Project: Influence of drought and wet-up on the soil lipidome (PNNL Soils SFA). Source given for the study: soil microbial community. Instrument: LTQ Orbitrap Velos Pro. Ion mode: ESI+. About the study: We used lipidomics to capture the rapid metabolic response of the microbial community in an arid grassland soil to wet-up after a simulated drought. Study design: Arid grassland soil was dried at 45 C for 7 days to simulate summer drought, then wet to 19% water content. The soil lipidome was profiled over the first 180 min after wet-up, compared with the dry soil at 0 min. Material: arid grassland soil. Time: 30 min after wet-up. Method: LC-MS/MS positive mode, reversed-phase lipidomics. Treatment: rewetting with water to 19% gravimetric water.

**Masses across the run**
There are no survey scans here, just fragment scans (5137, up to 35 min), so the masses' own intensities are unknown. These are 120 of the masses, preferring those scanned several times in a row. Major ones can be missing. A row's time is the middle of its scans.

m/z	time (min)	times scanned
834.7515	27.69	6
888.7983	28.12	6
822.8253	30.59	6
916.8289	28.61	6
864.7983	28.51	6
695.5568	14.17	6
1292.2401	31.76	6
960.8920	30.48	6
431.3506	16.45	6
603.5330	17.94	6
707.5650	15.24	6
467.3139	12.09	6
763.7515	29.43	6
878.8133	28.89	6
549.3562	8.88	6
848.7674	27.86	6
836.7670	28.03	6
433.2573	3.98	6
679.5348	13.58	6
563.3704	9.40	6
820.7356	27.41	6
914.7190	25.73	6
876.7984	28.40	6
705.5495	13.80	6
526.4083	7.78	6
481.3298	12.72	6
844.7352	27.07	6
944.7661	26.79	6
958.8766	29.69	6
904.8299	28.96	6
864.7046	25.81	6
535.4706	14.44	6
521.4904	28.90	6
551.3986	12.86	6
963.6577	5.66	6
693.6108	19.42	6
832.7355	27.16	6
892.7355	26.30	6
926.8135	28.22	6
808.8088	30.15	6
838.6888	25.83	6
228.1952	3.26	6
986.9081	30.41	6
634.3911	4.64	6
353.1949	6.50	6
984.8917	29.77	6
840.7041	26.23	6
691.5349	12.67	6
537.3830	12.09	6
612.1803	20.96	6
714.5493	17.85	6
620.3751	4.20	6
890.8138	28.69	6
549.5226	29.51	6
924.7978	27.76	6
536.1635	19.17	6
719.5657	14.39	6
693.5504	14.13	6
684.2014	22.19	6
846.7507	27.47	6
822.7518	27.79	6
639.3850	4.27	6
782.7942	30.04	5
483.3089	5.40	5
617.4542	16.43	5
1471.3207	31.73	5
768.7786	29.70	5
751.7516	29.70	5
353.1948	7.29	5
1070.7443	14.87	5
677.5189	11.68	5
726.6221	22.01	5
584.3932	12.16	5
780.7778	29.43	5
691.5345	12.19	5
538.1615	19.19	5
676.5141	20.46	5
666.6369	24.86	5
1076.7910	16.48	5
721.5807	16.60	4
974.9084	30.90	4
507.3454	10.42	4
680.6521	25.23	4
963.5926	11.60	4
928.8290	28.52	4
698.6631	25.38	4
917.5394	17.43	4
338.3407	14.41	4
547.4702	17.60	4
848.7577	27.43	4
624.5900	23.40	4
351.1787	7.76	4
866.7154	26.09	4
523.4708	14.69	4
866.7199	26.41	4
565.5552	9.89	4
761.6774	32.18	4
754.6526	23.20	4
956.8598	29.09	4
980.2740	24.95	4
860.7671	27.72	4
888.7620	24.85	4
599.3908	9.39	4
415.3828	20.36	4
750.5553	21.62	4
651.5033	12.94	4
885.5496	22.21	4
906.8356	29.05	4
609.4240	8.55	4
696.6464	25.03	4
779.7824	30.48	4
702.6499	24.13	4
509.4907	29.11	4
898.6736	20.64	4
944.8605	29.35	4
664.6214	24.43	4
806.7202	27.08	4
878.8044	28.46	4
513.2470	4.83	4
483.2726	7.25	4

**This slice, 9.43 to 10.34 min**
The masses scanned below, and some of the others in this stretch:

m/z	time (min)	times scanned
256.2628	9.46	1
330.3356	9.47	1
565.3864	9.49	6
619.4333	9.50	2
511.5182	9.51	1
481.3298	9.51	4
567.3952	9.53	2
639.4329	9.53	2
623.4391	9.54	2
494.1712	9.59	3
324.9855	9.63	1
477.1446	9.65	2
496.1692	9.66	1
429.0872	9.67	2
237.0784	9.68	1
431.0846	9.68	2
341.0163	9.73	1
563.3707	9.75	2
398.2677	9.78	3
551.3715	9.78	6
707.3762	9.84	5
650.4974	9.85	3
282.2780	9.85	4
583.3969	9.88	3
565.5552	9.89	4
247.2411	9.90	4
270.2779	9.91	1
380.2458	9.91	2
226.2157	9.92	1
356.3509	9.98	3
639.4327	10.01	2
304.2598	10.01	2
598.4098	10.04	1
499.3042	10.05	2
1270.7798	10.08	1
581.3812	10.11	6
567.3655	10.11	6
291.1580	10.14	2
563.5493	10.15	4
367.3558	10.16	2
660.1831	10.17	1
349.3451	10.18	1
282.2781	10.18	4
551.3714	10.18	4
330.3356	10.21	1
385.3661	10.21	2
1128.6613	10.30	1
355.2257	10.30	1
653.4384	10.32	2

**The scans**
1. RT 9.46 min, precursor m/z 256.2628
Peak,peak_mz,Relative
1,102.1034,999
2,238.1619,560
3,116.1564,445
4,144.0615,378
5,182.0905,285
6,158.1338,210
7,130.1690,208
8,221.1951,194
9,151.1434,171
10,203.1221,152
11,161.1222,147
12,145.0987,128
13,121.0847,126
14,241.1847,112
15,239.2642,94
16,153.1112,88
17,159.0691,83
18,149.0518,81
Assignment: Best ion formula, uncertain: C16H34NO+. Much of the strong signal is not assigned to this ion.

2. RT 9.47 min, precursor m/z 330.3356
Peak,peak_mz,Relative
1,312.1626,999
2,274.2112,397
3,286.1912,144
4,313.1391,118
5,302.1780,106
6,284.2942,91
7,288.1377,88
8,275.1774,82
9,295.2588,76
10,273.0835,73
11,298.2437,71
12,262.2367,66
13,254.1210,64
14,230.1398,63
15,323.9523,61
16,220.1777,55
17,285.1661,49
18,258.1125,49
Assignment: Best ion formula, uncertain: C20H44NO2+.

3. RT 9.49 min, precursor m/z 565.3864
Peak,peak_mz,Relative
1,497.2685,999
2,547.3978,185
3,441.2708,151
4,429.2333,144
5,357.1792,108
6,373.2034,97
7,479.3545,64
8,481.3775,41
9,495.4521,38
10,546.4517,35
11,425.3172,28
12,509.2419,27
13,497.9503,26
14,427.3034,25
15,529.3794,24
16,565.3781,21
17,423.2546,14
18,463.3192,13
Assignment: Best ion formula, uncertain: C36H53O5+. This scan alone may not settle the call. Much of the strong signal is not assigned to this ion.

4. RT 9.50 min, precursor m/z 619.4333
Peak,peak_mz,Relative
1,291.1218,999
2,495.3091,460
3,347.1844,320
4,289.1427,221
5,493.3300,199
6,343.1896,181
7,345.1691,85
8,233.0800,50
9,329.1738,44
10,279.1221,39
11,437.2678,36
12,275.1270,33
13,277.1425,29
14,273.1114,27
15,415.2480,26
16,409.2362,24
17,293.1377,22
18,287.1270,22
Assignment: Formula candidates: C40H59O5+, score 0.68. The first would be C40H58O5 as [M+H]+. Under C40H59O5+: fragments: 495.3091 C31H43O5+, 493.3300 C32H45O4+, 347.1844 C20H27O5+, 345.1691 C20H25O5+, 343.1896 C21H27O4+, 329.1738 C20H25O4+, 291.1218 C16H19O5+, 289.1427 C17H21O4+, 233.0800 C13H13O4+.

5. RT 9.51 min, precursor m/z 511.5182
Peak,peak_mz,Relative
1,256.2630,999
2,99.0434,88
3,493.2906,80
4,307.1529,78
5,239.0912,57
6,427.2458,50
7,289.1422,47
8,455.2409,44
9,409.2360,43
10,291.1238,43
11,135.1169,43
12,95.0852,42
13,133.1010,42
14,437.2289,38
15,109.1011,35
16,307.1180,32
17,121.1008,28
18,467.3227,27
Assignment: Best ion formula, uncertain: C32H67N2O2+. Estimated probability 0.64.
Fragment ions:
256.2630 = C16H34NO+
135.1169 = C10H15+
133.1010 = C10H13+
99.0434 = C5H7O2+
95.0852 = C7H11+

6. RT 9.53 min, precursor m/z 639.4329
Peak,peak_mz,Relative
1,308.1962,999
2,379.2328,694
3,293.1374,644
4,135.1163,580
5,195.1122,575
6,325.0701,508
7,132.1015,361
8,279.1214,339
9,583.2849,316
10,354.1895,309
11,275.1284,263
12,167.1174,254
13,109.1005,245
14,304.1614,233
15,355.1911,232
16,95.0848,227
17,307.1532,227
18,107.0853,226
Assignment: Formula candidates: C31H64N2O9P+, score 0.09. Fragments with one fitting formula: 167.1174 C9H15N2O+, 135.1163 C10H15+, 132.1015 C6H14NO2+, 109.1005 C8H13+, 107.0853 C8H11+, 95.0848 C7H11+.

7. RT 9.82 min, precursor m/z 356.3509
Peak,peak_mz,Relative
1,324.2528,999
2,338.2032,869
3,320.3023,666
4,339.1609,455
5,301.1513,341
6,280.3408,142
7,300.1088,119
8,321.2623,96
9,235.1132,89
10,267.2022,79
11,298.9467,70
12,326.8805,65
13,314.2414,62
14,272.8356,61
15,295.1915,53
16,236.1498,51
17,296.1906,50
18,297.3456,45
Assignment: Best ion formula, uncertain: C22H46NO2+.

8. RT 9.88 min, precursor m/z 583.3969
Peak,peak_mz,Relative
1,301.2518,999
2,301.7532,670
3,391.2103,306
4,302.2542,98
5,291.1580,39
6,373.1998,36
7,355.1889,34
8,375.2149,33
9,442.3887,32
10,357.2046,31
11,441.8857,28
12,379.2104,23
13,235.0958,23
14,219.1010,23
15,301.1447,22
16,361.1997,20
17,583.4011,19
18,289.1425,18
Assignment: C36H55O6+; most likely C36H54O6 as [M+H]+. No structure assigned. This scan alone may not settle the call. Estimated probability 0.77.
Fragment ions:
583.4011 = precursor
391.2103 = C22H31O6+ loss of C14H24
301.2518 = C21H33O+

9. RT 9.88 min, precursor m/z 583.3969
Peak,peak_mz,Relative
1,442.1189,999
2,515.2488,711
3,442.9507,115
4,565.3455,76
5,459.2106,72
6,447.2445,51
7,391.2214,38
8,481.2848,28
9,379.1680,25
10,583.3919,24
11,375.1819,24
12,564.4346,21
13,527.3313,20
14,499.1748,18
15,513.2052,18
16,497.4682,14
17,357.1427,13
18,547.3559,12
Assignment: Composition C36H55O6+; not identified further. This scan alone may not settle the call. Much of the strong signal is not assigned to this ion.

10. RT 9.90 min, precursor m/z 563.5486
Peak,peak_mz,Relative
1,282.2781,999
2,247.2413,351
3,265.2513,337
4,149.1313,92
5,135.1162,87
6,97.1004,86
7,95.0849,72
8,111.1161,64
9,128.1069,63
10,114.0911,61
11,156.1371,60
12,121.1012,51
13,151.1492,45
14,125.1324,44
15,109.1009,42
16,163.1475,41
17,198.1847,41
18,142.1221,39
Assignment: Composition C36H71N2O2+; not identified further. Estimated probability 1.00.
Fragment ions:
282.2781 = C18H36NO+
265.2513 = C18H33O+
247.2413 = C18H31+
198.1847 = C12H24NO+
163.1475 = C12H19+
156.1371 = C9H18NO+
149.1313 = C11H17+
135.1162 = C10H15+
128.1069 = C7H14NO+
125.1324 = C9H17+
121.1012 = C9H13+
114.0911 = C6H12NO+
111.1161 = C8H15+
109.1009 = C8H13+
97.1004 = C7H13+
95.0849 = C7H11+

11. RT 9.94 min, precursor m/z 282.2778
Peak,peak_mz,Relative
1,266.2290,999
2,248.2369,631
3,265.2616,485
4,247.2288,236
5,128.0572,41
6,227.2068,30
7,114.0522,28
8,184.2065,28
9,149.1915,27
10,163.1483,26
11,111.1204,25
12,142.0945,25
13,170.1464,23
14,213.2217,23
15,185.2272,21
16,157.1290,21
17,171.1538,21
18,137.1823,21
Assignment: Best ion formula, uncertain: C18H36NO+. Much of the strong signal is not assigned to this ion.

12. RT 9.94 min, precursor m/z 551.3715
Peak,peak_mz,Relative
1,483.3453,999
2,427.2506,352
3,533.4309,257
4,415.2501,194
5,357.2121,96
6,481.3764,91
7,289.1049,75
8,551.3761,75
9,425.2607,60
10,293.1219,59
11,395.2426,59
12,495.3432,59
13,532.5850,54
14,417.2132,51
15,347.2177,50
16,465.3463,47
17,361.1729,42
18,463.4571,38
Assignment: Best ion formula, uncertain: C35H51O5+. This scan alone may not settle the call. Estimated probability 0.75.
Fragment ions:
551.3761 = precursor
495.3432 = C32H47O4+ loss of C3H4O
483.3453 = C31H47O4+ loss of C4H4O
289.1049 = C16H17O5+

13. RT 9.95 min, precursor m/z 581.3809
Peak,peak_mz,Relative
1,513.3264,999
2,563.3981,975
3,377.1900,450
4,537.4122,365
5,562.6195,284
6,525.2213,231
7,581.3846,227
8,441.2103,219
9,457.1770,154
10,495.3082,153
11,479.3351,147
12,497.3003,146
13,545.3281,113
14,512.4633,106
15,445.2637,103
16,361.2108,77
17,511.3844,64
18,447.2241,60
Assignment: Best ion formula, uncertain: C36H53O6+. This scan alone may not settle the call. Much of the strong signal is not assigned to this ion.

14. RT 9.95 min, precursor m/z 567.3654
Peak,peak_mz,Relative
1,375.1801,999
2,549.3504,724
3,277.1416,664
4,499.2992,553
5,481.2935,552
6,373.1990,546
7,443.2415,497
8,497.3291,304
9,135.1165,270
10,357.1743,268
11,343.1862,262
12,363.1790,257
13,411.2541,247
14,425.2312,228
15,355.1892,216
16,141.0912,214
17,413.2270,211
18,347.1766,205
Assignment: Best ion formula, uncertain: C35H51O6+. Estimated probability 0.54.
Fragment ions:
481.2935 = C30H41O5+ loss of C5H10O
443.2415 = C26H35O6+ loss of C9H16
425.2312 = C26H33O5+ loss of C9H18O
375.1801 = C21H27O6+ loss of C14H24
373.1990 = C22H29O5+ loss of C13H22O
363.1790 = C20H27O6+
355.1892 = C22H27O4+
277.1416 = C16H21O4+
141.0912 = C8H13O2+
135.1165 = C10H15+

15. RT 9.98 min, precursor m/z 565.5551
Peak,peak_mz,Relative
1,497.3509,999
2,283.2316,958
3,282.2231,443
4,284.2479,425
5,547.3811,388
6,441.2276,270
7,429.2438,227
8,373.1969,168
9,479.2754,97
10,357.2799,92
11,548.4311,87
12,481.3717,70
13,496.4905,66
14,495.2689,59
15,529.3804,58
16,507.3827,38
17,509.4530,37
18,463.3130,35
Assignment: Best ion formula, uncertain: C36H71N2O2+. The selected precursor is its M+2 isotope peak.

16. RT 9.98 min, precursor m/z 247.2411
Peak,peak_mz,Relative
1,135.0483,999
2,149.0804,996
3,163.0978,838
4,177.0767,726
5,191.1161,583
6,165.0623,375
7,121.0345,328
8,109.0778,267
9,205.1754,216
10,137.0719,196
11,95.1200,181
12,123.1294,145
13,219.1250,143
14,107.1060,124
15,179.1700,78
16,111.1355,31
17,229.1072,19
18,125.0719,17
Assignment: Composition C18H31+; not identified further. This scan alone may not settle the call. Much of the strong signal is not assigned to this ion.

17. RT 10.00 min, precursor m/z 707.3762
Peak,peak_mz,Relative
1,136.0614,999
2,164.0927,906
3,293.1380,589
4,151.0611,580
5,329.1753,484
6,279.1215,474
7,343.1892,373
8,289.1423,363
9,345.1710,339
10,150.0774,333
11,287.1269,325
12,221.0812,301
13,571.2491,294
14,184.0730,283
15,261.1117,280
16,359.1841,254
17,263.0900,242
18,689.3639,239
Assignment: Precursor loses H2O to 689.3639.

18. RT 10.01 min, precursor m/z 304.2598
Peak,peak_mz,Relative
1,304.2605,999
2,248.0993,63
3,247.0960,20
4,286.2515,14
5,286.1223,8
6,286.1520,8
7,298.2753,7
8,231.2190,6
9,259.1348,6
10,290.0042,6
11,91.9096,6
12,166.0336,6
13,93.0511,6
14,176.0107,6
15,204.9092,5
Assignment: Best ion formula, uncertain: C18H35NNaO+. This ion alone may not settle the call.

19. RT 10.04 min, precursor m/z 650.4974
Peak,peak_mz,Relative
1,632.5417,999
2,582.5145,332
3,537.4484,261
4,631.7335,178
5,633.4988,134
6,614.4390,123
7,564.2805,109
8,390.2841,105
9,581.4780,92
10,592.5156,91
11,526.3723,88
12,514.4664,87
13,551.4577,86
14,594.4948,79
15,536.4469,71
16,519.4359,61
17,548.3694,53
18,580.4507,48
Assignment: Best ion formula, uncertain: C38H68NO7+. This scan alone may not settle the call.

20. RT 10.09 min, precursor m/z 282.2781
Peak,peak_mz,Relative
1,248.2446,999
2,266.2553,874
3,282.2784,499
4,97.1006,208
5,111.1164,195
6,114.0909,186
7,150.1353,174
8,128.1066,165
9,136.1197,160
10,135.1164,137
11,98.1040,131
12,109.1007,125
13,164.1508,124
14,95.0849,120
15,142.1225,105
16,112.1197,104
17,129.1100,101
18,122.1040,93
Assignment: Composition C18H36NO+; not identified further. Much of the strong signal is not assigned to this ion.

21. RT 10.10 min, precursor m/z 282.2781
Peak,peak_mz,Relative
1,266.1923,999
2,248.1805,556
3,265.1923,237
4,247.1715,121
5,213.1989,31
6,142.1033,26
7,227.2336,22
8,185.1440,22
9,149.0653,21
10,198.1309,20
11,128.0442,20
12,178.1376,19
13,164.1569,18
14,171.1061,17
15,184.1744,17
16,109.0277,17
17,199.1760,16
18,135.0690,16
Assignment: Best ion formula, uncertain: C18H36NO+. This scan alone may not settle the call. Much of the strong signal is not assigned to this ion.

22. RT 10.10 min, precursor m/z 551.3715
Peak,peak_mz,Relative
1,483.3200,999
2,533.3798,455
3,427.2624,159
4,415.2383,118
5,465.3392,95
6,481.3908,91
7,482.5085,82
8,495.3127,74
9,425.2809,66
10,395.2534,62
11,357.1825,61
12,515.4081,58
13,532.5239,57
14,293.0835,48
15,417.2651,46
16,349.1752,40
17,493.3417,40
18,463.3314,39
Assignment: Best ion formula, uncertain: C35H51O5+. This scan alone may not settle the call. Much of the strong signal is not assigned to this ion.

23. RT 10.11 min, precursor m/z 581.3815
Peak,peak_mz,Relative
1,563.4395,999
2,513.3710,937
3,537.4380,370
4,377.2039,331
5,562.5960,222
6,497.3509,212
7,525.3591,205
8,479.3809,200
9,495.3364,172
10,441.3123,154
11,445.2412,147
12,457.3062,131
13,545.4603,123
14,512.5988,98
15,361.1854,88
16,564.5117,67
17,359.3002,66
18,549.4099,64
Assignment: Best ion formula, uncertain: C36H53O6+. This scan alone may not settle the call. Much of the strong signal is not assigned to this ion.

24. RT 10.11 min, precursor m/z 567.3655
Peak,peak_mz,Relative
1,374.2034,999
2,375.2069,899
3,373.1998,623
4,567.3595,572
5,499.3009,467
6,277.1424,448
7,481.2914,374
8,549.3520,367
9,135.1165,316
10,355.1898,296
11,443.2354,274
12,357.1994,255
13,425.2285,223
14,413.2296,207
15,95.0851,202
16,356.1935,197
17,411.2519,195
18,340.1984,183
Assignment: Fragments with one fitting formula: 135.1165 C10H15+, 95.0851 C7H11+.

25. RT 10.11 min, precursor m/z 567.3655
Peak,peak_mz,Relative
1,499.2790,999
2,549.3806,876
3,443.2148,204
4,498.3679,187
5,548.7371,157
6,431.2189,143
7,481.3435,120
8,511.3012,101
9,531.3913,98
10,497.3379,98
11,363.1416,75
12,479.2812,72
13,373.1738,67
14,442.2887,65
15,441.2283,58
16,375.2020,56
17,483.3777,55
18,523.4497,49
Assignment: Best ion formula, uncertain: C35H51O6+. This scan alone may not settle the call. Much of the strong signal is not assigned to this ion.

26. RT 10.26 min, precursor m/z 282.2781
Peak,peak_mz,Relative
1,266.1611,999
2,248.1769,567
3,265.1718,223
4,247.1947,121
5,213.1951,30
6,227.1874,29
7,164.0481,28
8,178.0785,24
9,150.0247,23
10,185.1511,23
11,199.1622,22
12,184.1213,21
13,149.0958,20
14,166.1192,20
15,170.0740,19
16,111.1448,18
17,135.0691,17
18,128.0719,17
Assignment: Best ion formula, uncertain: C18H36NO+. Much of the strong signal is not assigned to this ion.

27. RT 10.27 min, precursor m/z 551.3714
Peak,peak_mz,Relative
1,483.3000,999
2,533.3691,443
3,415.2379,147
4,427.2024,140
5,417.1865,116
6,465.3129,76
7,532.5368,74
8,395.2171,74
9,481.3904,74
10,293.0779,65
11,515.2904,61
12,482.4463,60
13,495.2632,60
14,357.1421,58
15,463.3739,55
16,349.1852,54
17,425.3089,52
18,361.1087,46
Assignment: Best ion formula, uncertain: C35H51O5+. This scan alone may not settle the call. Much of the strong signal is not assigned to this ion.

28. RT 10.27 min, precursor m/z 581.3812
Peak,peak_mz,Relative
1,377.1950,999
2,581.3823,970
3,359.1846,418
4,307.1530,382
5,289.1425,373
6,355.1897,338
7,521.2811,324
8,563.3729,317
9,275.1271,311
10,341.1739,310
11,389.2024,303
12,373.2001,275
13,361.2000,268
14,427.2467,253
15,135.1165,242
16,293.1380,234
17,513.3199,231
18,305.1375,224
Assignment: Best ion formula, uncertain: C36H53O6+. Estimated probability 0.88.
Fragment ions:
581.3823 = precursor
563.3729 = C36H51O5+ loss of H2O
513.3199 = C31H45O6+ loss of C5H8
427.2467 = C26H35O5+ loss of C10H18O
377.1950 = C21H29O6+
373.2001 = C22H29O5+
361.2000 = C21H29O5+
359.1846 = C21H27O5+
355.1897 = C22H27O4+
341.1739 = C21H25O4+
307.1530 = C17H23O5+
305.1375 = C17H21O5+
293.1380 = C16H21O5+
289.1425 = C17H21O4+
275.1271 = C16H19O4+
135.1165 = C10H15+

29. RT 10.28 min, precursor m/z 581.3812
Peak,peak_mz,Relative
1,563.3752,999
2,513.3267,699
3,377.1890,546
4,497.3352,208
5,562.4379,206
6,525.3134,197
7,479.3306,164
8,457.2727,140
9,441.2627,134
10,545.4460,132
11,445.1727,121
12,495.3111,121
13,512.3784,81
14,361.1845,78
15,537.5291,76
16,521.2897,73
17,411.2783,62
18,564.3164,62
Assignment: Best ion formula, uncertain: C36H53O6+. This scan alone may not settle the call. Much of the strong signal is not assigned to this ion.

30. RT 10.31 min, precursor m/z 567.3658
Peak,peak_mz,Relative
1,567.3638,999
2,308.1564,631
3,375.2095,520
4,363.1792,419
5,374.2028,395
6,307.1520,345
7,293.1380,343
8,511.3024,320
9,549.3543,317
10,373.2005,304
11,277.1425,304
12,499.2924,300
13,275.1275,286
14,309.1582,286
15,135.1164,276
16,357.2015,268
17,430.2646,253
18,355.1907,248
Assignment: C35H51O6+; most likely C35H50O6 as [M+H]+. No structure assigned. This scan alone may not settle the call. Estimated probability 0.72.
Fragment ions:
567.3638 = precursor
549.3543 = C35H49O5+ loss of H2O
511.3024 = C31H43O6+ loss of C4H8
373.2005 = C22H29O5+ loss of C13H22O
363.1792 = C20H27O6+
355.1907 = C22H27O4+
308.1564 = C24H20+•
307.1520 = C17H23O5+
293.1380 = C16H21O5+
277.1425 = C16H21O4+
275.1275 = C16H19O4+
135.1164 = C10H15+

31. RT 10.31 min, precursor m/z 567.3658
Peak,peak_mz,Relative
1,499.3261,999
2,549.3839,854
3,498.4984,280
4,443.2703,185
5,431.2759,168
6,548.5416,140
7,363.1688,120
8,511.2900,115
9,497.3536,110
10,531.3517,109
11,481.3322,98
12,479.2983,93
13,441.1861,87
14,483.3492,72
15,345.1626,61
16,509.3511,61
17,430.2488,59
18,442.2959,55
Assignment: Best ion formula, uncertain: C35H51O6+. This scan alone may not settle the call. Much of the strong signal is not assigned to this ion.

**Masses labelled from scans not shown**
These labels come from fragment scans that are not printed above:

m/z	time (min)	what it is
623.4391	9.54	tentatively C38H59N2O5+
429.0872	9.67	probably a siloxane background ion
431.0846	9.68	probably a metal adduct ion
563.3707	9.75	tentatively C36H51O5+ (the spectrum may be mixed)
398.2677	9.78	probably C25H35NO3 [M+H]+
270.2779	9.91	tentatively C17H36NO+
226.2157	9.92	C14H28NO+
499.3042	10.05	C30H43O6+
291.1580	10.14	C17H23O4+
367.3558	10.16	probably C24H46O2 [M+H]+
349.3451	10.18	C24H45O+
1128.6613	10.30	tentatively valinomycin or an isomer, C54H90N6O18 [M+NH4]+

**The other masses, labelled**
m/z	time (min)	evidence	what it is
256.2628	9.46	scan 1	tentatively C16H34NO+ (the spectrum may be mixed)
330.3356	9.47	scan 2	tentatively C20H44NO2+
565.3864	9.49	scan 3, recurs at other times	tentatively C36H53O5+ (the spectrum may be mixed) (perhaps background, or a peak's tail)
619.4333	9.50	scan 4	unlabelled
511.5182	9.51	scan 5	tentatively C32H67N2O2+
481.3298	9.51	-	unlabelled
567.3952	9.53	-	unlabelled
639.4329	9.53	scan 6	unlabelled
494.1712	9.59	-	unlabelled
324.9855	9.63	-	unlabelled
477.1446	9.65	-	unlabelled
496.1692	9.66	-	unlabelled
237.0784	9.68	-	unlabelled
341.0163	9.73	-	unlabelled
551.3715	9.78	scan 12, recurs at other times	tentatively C35H51O5+ (perhaps background, or a peak's tail)
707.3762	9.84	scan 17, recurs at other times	unlabelled (perhaps background, or a peak's tail)
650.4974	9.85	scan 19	tentatively C38H68NO7+
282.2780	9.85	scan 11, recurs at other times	tentatively C18H36NO+ (the spectrum may be mixed) (perhaps background, or a peak's tail)
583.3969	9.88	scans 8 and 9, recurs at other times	probably C36H54O6 [M+H]+ (perhaps background, or a peak's tail)
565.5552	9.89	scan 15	perhaps an isotope peak of C36H71N2O2+
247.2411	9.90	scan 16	probably C18H31+ (the spectrum may be mixed)
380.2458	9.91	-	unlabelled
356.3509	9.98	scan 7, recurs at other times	tentatively C22H46NO2+ (perhaps background, or a peak's tail)
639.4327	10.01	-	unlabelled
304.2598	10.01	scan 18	tentatively C18H35NNaO+
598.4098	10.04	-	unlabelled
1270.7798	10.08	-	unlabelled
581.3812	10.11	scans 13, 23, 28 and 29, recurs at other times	tentatively C36H53O6+ (the spectrum may be mixed) (perhaps background, or a peak's tail)
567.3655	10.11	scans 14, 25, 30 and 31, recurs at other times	probably C35H50O6 [M+H]+ (perhaps background, or a peak's tail)
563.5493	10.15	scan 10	C36H71N2O2+
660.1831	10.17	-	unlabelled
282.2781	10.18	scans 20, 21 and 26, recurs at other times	probably C18H36NO+ (the spectrum may be mixed) (perhaps background, or a peak's tail)
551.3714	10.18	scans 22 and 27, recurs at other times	tentatively C35H51O5+ (the spectrum may be mixed) (perhaps background, or a peak's tail)
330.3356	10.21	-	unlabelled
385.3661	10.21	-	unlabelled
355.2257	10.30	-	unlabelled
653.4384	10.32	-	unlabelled